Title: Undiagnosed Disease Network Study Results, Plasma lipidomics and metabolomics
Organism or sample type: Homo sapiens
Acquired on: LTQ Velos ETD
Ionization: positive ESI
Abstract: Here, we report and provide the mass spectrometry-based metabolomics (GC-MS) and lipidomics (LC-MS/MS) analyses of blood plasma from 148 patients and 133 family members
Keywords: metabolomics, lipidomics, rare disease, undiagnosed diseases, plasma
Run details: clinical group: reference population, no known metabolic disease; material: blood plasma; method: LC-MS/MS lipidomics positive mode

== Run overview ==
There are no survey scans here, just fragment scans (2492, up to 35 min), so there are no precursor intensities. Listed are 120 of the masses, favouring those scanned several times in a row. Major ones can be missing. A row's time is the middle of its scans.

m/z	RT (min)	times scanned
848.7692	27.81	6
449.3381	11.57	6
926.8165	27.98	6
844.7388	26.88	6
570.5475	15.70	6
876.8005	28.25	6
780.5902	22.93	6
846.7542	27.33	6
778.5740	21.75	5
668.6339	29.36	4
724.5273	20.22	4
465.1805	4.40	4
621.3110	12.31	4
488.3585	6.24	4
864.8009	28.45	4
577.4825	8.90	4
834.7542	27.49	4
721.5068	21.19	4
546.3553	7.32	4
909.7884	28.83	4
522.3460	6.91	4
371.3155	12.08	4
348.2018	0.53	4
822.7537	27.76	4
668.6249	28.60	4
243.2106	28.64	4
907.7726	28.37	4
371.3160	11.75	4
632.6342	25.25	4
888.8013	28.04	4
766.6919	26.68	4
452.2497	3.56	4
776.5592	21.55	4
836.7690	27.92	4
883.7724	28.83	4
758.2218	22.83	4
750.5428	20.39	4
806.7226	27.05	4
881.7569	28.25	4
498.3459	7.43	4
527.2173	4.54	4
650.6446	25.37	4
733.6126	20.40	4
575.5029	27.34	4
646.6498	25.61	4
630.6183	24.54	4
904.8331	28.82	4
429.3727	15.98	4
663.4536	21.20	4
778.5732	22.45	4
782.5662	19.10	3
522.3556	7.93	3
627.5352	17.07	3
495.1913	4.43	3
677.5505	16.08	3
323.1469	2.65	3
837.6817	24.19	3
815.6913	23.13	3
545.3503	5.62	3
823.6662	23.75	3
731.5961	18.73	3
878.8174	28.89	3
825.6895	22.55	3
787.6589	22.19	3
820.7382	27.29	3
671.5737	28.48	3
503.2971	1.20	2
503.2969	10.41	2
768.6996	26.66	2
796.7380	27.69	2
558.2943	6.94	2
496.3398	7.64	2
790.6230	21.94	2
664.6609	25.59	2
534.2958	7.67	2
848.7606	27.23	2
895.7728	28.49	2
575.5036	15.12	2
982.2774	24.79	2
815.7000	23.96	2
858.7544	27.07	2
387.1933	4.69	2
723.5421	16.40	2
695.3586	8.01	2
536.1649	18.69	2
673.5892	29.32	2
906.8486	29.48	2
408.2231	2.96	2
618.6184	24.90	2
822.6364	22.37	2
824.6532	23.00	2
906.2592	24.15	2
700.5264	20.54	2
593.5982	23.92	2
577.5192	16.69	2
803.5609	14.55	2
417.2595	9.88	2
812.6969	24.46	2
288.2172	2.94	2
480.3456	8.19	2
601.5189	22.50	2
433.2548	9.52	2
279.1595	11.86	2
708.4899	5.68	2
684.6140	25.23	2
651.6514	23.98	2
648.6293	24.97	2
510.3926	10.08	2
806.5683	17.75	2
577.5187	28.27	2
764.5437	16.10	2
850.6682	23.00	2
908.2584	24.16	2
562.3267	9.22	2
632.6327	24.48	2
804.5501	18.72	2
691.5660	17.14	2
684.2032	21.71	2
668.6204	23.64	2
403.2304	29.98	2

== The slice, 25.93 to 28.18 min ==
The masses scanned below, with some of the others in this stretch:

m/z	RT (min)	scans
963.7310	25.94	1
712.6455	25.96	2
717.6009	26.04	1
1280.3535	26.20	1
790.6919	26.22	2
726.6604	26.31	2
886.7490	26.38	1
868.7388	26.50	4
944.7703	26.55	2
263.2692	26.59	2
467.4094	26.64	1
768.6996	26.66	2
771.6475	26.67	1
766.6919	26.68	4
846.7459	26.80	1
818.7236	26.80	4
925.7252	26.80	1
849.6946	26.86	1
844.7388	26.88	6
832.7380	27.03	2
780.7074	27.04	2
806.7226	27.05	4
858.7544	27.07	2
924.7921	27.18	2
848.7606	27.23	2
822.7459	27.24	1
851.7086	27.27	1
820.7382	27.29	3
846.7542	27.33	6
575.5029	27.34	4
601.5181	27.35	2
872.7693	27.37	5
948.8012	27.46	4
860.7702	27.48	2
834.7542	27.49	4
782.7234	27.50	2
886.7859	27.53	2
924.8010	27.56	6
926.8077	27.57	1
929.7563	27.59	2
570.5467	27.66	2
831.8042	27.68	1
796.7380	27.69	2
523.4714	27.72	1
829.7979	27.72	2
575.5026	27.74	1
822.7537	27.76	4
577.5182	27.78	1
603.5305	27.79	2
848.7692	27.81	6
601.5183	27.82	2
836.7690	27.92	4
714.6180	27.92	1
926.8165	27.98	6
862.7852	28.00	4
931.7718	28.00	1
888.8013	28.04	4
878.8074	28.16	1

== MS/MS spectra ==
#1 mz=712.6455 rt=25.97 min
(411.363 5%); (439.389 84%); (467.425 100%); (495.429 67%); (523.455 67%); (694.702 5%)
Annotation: Ion formula C43H86NO6+; adduct and structure open.

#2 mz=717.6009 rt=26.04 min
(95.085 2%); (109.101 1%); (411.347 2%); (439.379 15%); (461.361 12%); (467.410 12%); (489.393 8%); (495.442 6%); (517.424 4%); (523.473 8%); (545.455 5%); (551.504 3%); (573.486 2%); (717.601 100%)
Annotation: Likely formula C43H82O6 ([M+Na]+, ion C43H82NaO6+). Likely class: Glycerolipids.
Peak formulas, by exact mass: 95.085: C7H11+; 109.101: C8H13+; 411.347: C25H47O4+; 439.379: C27H51O4+; 461.361: C27H50NaO4+; 467.410: C29H55O4+; 489.393: C29H54NaO4+; 495.442: C31H59O4+; 517.424: C31H58NaO4+; 523.473: C33H63O4+; 545.455: C33H62NaO4+; 551.504: C35H67O4+; 573.486: C35H66NaO4+; 717.601: C43H82NaO6+ (precursor)

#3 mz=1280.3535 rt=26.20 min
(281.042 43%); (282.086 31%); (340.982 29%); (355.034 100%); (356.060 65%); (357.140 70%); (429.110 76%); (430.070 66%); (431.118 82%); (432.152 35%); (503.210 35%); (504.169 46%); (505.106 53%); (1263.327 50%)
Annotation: Reads as siloxane background ion. This scan alone may not settle the call.

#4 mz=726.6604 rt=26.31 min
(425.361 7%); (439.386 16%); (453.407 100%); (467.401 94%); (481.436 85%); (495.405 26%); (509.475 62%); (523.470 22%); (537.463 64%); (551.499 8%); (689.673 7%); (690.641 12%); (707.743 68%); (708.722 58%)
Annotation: Best ion formula, uncertain: C44H88NO6+.

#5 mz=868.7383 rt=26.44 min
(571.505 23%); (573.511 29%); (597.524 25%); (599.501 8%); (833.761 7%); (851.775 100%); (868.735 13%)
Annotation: Ion formula C55H98NO6+; adduct and structure open. This scan alone may not settle the call. Much of the strong signal is not assigned to this ion.

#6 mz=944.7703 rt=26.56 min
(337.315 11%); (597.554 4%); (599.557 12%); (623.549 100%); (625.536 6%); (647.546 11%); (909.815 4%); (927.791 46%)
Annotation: Best ion formula, uncertain: C61H102NO6+.
Peak formulas, by exact mass: 599.557: C44H71+; 625.536: C45H69O+; 647.546: C40H73NO5+•

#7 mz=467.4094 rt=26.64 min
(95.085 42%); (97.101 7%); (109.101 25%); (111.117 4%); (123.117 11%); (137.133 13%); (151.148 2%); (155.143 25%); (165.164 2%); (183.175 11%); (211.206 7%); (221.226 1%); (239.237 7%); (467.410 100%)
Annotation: Best ion formula, uncertain: C29H55O4+. Likely class: Glycerolipids.
Peak formulas, by exact mass: 95.085: C7H11+; 97.101: C7H13+; 109.101: C8H13+; 111.117: C8H15+; 123.117: C9H15+; 137.133: C10H17+; 151.148: C11H19+; 155.143: C10H19O+; 165.164: C12H21+; 183.175: C12H23O+; 211.206: C14H27O+; 239.237: C16H31O+; 467.410: C29H55O4+ (precursor)

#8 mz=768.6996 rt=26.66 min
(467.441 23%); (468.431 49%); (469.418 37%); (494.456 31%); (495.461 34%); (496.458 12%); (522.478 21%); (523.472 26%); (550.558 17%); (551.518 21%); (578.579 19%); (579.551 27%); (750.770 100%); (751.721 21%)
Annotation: Best ion formula, uncertain: C47H92NO6+. The selected precursor is its M+2 isotope peak.

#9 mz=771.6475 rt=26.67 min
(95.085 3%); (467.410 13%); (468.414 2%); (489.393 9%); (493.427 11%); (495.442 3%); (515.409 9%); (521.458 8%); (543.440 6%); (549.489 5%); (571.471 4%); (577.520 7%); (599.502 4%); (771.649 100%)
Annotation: Likely formula C47H88O6 ([M+Na]+, ion C47H88NaO6+). Likely class: Glycerolipids.
Peak formulas, by exact mass: 95.085: C7H11+; 467.410: C29H55O4+; 493.427: C31H57O4+; 495.442: C31H59O4+; 515.409: C31H56NaO4+; 521.458: C33H61O4+; 543.440: C33H60NaO4+; 549.489: C35H65O4+; 571.471: C35H64NaO4+; 577.520: C37H69O4+; 599.502: C37H68NaO4+; 771.649: C47H88NaO6+ (precursor)

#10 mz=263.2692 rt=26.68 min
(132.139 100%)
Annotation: Best ion formula, uncertain: C14H35N2O2+.
Peak formulas, by exact mass: 132.139: C7H18NO+

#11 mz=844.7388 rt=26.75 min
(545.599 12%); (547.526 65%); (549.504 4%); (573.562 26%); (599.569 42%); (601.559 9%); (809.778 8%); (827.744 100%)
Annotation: Ion formula C53H98NO6+; adduct and structure open. This scan alone may not settle the call.

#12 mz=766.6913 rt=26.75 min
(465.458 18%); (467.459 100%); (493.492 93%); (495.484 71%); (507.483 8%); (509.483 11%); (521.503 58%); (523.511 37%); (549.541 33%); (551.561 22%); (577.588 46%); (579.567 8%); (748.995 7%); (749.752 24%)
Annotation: Comes out with scan 9, and together they fit one molecule, C47H88O6, as [M+Na]+ there and [M+NH4]+ here. So this ion is probably C47H92NO6+.

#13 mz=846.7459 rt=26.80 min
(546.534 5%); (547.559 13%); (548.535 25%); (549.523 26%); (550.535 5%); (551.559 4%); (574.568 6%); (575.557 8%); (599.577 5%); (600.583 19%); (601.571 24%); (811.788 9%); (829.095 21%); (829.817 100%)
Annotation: Best ion formula, uncertain: C53H98NO6+. The selected precursor is its M+2 isotope peak.

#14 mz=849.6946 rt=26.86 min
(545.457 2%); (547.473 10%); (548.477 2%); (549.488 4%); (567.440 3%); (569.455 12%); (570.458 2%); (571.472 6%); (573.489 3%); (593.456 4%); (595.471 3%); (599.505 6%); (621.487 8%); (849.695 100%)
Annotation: Best ion formula, uncertain: C53H94NaO6+.
Peak formulas, by exact mass: 547.473: C35H63O4+; 593.456: C37H62NaO4+; 599.505: C39H67O4+; 621.487: C39H66NaO4+; 849.695: C53H94NaO6+ (precursor)

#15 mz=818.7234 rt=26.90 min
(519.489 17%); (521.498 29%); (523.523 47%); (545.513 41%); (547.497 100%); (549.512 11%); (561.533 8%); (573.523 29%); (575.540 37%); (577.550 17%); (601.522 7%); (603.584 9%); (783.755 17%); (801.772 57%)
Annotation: Best ion formula, uncertain: C51H96NO6+. Likely class: Glycerolipids.
Peak formulas, by exact mass: 523.523: C38H67+; 545.513: C33H69O5+; 547.497: C35H65NO3+•; 573.523: C38H69O3+; 575.540: C38H71O3+; 601.522: C39H69O4+

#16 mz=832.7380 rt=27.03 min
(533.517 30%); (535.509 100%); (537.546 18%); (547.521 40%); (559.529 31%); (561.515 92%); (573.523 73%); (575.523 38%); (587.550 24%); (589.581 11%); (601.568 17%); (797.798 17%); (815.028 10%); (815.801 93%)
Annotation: Best ion formula, uncertain: C52H98NO6+. Likely class: Glycerolipids.
Peak formulas, by exact mass: 535.509: C35H67O3+; 559.529: C34H71O5+; 573.523: C38H69O3+; 575.523: C34H71O6+

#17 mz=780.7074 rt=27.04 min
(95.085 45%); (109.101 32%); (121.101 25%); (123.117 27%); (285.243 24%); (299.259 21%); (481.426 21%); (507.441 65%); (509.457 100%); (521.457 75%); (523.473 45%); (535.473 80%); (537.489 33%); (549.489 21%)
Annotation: Level 3: TG 45:1 | C48H90O6 | [M+NH4]+. Sum composition; the individual chains are not resolved.
Peak formulas, by exact mass: 95.085: C7H11+; 109.101: C8H13+; 121.101: C9H13+; 123.117: C9H15+; 285.243: C17H33O3+; 299.259: C18H35O3+; 481.426: C30H57O4+; 507.441: C32H59O4+; 509.457: C32H61O4+; 521.457: C33H61O4+; 523.473: C33H63O4+; 535.473: C34H63O4+; 537.489: C34H65O4+; 549.489: C35H65O4+

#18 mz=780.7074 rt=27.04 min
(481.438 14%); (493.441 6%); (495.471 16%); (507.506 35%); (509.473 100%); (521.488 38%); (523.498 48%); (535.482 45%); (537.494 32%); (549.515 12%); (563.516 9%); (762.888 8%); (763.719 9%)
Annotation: Best ion formula, uncertain: C48H94NO6+.

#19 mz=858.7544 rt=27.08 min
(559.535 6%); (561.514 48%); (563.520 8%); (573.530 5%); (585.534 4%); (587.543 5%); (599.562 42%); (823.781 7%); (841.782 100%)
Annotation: Best ion formula, uncertain: C54H100NO6+. Much of the strong signal is not assigned to this ion.

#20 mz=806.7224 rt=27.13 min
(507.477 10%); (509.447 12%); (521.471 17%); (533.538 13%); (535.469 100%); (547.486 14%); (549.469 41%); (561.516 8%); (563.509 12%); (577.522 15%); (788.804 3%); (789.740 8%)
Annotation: Ion formula C50H96NO6+; adduct and structure open. This scan alone may not settle the call.

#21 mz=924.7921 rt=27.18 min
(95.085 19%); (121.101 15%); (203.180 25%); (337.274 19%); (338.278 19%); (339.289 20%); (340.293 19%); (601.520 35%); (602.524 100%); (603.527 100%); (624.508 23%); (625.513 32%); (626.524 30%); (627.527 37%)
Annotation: Ion formula C59H104NO6+; adduct and structure open. The selected precursor is its M+2 isotope peak.

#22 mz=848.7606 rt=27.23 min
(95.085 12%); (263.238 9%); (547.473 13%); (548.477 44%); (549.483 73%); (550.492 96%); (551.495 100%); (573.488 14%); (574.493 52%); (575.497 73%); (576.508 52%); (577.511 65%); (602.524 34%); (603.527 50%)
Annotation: Ion formula C53H100NO6+; adduct and structure open. The selected precursor is its M+2 isotope peak.

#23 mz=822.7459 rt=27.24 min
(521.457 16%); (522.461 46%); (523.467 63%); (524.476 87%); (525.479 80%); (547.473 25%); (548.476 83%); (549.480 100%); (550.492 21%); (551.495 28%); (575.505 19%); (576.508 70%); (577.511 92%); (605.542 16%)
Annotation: Best ion formula, uncertain: C51H98NO6+. The selected precursor is its M+2 isotope peak.

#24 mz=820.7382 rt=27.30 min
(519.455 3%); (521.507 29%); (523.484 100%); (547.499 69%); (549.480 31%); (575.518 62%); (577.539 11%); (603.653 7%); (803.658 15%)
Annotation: Best ion formula, uncertain: C51H98NO6+.

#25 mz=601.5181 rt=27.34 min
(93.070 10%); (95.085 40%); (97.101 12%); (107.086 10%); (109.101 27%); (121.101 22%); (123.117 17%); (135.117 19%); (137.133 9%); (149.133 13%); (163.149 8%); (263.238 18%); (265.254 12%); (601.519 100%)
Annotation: Likely formula C39H70O5 ([M+H-H2O]+, ion C39H69O4+).
Peak formulas, by exact mass: 93.070: C7H9+; 95.085: C7H11+; 97.101: C7H13+; 107.086: C8H11+; 109.101: C8H13+; 121.101: C9H13+; 123.117: C9H15+; 135.117: C10H15+; 137.133: C10H17+; 149.133: C11H17+; 163.149: C12H19+; 263.238: C18H31O+; 265.254: C18H33O+; 601.519: C39H69O4+ (precursor)

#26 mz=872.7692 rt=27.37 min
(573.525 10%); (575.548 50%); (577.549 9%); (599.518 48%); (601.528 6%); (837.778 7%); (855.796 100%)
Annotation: Ion formula C55H102NO6+; adduct and structure open. This scan alone may not settle the call. Much of the strong signal is not assigned to this ion.

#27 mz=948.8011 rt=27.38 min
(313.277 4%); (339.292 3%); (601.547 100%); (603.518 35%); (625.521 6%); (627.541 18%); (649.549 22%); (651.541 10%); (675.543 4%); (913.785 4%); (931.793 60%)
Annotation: Best ion formula, uncertain: C61H106NO6+.

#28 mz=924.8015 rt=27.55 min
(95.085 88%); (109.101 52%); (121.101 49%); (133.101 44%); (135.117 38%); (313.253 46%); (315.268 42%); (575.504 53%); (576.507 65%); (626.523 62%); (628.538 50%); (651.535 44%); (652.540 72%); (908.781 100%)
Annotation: [M+NH4]+ of TG 56:6, C59H102O6 (rule-based lipid annotation).
Peak formulas, by exact mass: 95.085: C7H11+; 109.101: C8H13+; 121.101: C9H13+; 133.101: C10H13+; 135.117: C10H15+; 313.253: C22H33O+; 315.268: C22H35O+; 575.504: C37H67O4+; 651.535: C43H71O4+; 908.781: C59H104O6+•

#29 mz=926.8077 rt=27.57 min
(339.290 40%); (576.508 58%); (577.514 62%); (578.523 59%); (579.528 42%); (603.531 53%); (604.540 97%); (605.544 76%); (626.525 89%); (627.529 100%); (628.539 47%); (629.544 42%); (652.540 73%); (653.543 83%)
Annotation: Ion formula C59H106NO6+; adduct and structure open. The selected precursor is its M+2 isotope peak.

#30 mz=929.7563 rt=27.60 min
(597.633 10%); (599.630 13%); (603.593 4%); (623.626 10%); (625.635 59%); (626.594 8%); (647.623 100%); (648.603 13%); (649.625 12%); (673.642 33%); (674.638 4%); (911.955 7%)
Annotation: Elutes with scan 28, and the two masses fit one molecule, C59H102O6, as [M+NH4]+ there and [M+Na]+ here. The ion is then C59H102NaO6+.

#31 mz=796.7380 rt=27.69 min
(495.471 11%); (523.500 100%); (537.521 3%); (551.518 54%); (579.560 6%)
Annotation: Best ion formula, uncertain: C49H98NO6+. This scan alone may not settle the call.

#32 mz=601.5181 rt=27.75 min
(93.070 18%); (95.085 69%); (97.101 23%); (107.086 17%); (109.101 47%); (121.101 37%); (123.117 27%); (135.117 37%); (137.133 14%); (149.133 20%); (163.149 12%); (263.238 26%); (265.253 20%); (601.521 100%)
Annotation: Likely formula C39H70O5 ([M+H-H2O]+, ion C39H69O4+).
Peak formulas, by exact mass: 93.070: C7H9+; 95.085: C7H11+; 97.101: C7H13+; 107.086: C8H11+; 109.101: C8H13+; 121.101: C9H13+; 123.117: C9H15+; 135.117: C10H15+; 137.133: C10H17+; 149.133: C11H17+; 163.149: C12H19+; 263.238: C18H31O+; 265.253: C18H33O+; 601.521: C39H69O4+ (precursor)

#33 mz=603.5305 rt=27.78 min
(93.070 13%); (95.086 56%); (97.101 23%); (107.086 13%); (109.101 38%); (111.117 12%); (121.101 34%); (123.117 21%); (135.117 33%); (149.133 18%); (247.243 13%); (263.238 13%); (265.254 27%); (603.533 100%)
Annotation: Tentative formulas, best first: C34H71N2O6+, score 0.72. If C34H71N2O6+: assigned ions: 265.254 C18H33O+, 263.238 C18H31O+, 247.243 C18H31+, 149.133 C11H17+, 135.117 C10H15+, 123.117 C9H15+, 121.101 C9H13+, 111.117 C8H15+, 109.101 C8H13+, 107.086 C8H11+, 97.101 C7H13+, 95.086 C7H11+, 93.070 C7H9+.

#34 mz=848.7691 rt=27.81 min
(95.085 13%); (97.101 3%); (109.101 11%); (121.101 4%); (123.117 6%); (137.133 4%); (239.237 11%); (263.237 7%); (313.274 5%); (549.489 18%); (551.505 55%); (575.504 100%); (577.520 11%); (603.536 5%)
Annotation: [M+NH4]+ of TG 50:2, C53H98O6 (rule-based lipid annotation). Only the total of carbons and double bonds is known.
Peak formulas, by exact mass: 95.085: C7H11+; 109.101: C8H13+; 121.101: C9H13+; 123.117: C9H15+; 239.237: C16H31O+; 263.237: C18H31O+; 313.274: C19H37O3+; 549.489: C35H65O4+; 551.505: C35H67O4+; 575.504: C37H67O4+; 577.520: C37H69O4+; 603.536: C39H71O4+

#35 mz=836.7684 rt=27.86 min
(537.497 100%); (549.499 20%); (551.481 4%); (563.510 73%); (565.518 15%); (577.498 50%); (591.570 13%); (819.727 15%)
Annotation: Ion formula C52H102NO6+; adduct and structure open.

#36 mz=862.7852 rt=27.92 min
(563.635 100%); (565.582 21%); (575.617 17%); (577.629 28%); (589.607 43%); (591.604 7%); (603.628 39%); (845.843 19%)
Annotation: Best ion formula, uncertain: C54H104NO6+. This scan alone may not settle the call.
Peak formulas, by exact mass: 577.629: C40H81O+

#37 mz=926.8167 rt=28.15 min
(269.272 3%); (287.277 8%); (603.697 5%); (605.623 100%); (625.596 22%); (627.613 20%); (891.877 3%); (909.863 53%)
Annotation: Best ion formula, uncertain: C59H108NO6+.
Peak formulas, by exact mass: 605.623: C41H81O2+

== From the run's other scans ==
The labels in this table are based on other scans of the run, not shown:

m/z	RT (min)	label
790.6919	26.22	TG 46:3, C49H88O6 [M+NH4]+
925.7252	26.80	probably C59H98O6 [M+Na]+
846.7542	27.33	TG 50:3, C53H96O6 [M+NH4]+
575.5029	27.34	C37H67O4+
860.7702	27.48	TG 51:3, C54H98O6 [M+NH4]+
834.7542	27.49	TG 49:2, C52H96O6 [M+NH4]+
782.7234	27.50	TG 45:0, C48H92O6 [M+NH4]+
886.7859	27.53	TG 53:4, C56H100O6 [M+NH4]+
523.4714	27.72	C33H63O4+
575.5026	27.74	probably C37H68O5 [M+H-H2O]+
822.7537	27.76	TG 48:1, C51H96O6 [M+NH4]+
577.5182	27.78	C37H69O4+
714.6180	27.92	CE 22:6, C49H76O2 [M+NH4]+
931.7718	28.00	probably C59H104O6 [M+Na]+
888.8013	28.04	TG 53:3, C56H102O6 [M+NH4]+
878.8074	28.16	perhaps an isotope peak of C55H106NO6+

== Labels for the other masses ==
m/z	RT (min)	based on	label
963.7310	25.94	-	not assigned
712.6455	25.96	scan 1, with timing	probably [M+NH4]+ of the molecule that gives 717.6009 (C43H82O6)
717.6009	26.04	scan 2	probably C43H82O6 [M+Na]+
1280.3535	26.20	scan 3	probably a siloxane background ion
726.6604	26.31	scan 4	tentatively C44H88NO6+
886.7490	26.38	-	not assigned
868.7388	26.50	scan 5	probably C55H98NO6+ (the spectrum may be mixed)
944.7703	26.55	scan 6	tentatively C61H102NO6+
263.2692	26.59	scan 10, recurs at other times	tentatively C14H35N2O2+ (perhaps background, or a peak's tail)
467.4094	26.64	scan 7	tentatively C29H55O4+
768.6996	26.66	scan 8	perhaps an isotope peak of C47H92NO6+
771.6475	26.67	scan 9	probably C47H88O6 [M+Na]+
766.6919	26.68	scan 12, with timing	probably [M+NH4]+ of the molecule that gives 771.6475 (C47H88O6)
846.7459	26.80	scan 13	perhaps an isotope peak of C53H98NO6+
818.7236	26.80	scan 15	tentatively C51H96NO6+
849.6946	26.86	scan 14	tentatively C53H94NaO6+
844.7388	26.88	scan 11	probably C53H98NO6+
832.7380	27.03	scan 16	tentatively C52H98NO6+
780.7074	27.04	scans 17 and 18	TG 45:1, C48H90O6 [M+NH4]+
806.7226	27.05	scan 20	probably C50H96NO6+
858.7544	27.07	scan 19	tentatively C54H100NO6+ (the spectrum may be mixed)
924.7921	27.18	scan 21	perhaps an isotope peak of C59H104NO6+
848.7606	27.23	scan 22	perhaps an isotope peak of C53H100NO6+
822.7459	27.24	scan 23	perhaps an isotope peak of C51H98NO6+
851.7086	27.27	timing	probably [M+Na]+ of the molecule that gives 846.7542 (TG 50:3)
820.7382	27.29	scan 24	tentatively C51H98NO6+
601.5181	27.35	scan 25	probably C39H70O5 [M+H-H2O]+
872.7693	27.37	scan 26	probably C55H102NO6+ (the spectrum may be mixed)
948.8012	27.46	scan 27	tentatively C61H106NO6+
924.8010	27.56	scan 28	TG 56:6, C59H102O6 [M+NH4]+
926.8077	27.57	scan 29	perhaps an isotope peak of C59H106NO6+
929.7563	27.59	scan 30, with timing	probably [M+Na]+ of the molecule that gives 924.8010 (TG 56:6)
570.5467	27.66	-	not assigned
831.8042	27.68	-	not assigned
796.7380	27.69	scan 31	tentatively C49H98NO6+
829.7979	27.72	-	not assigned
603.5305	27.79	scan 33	not assigned
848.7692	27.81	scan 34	TG 50:2, C53H98O6 [M+NH4]+
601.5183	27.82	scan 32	probably C39H70O5 [M+H-H2O]+
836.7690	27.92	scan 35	probably C52H102NO6+
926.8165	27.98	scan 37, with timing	probably [M+NH4]+ of the molecule that gives 931.7718 (C59H104O6)
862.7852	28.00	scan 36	tentatively C54H104NO6+

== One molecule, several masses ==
- At 26.04 min, 2 masses probably come from one molecule, C43H82O6: 717.6009 [M+Na]+ and 712.6455 [M+NH4]+.
- At 26.67 min, 2 masses probably come from one molecule, C47H88O6: 771.6475 [M+Na]+ and 766.6919 [M+NH4]+.
- At 27.33 min, 2 masses probably come from one molecule, TG 50:3 (C53H96O6): 846.7542 [M+NH4]+ and 851.7086 [M+Na]+.
- At 27.56 min, 2 masses probably come from one molecule, TG 56:6 (C59H102O6): 924.8010 [M+NH4]+ and 929.7563 [M+Na]+.
- At 28.00 min, 2 masses probably come from one molecule, C59H104O6: 931.7718 [M+Na]+ and 926.8165 [M+NH4]+.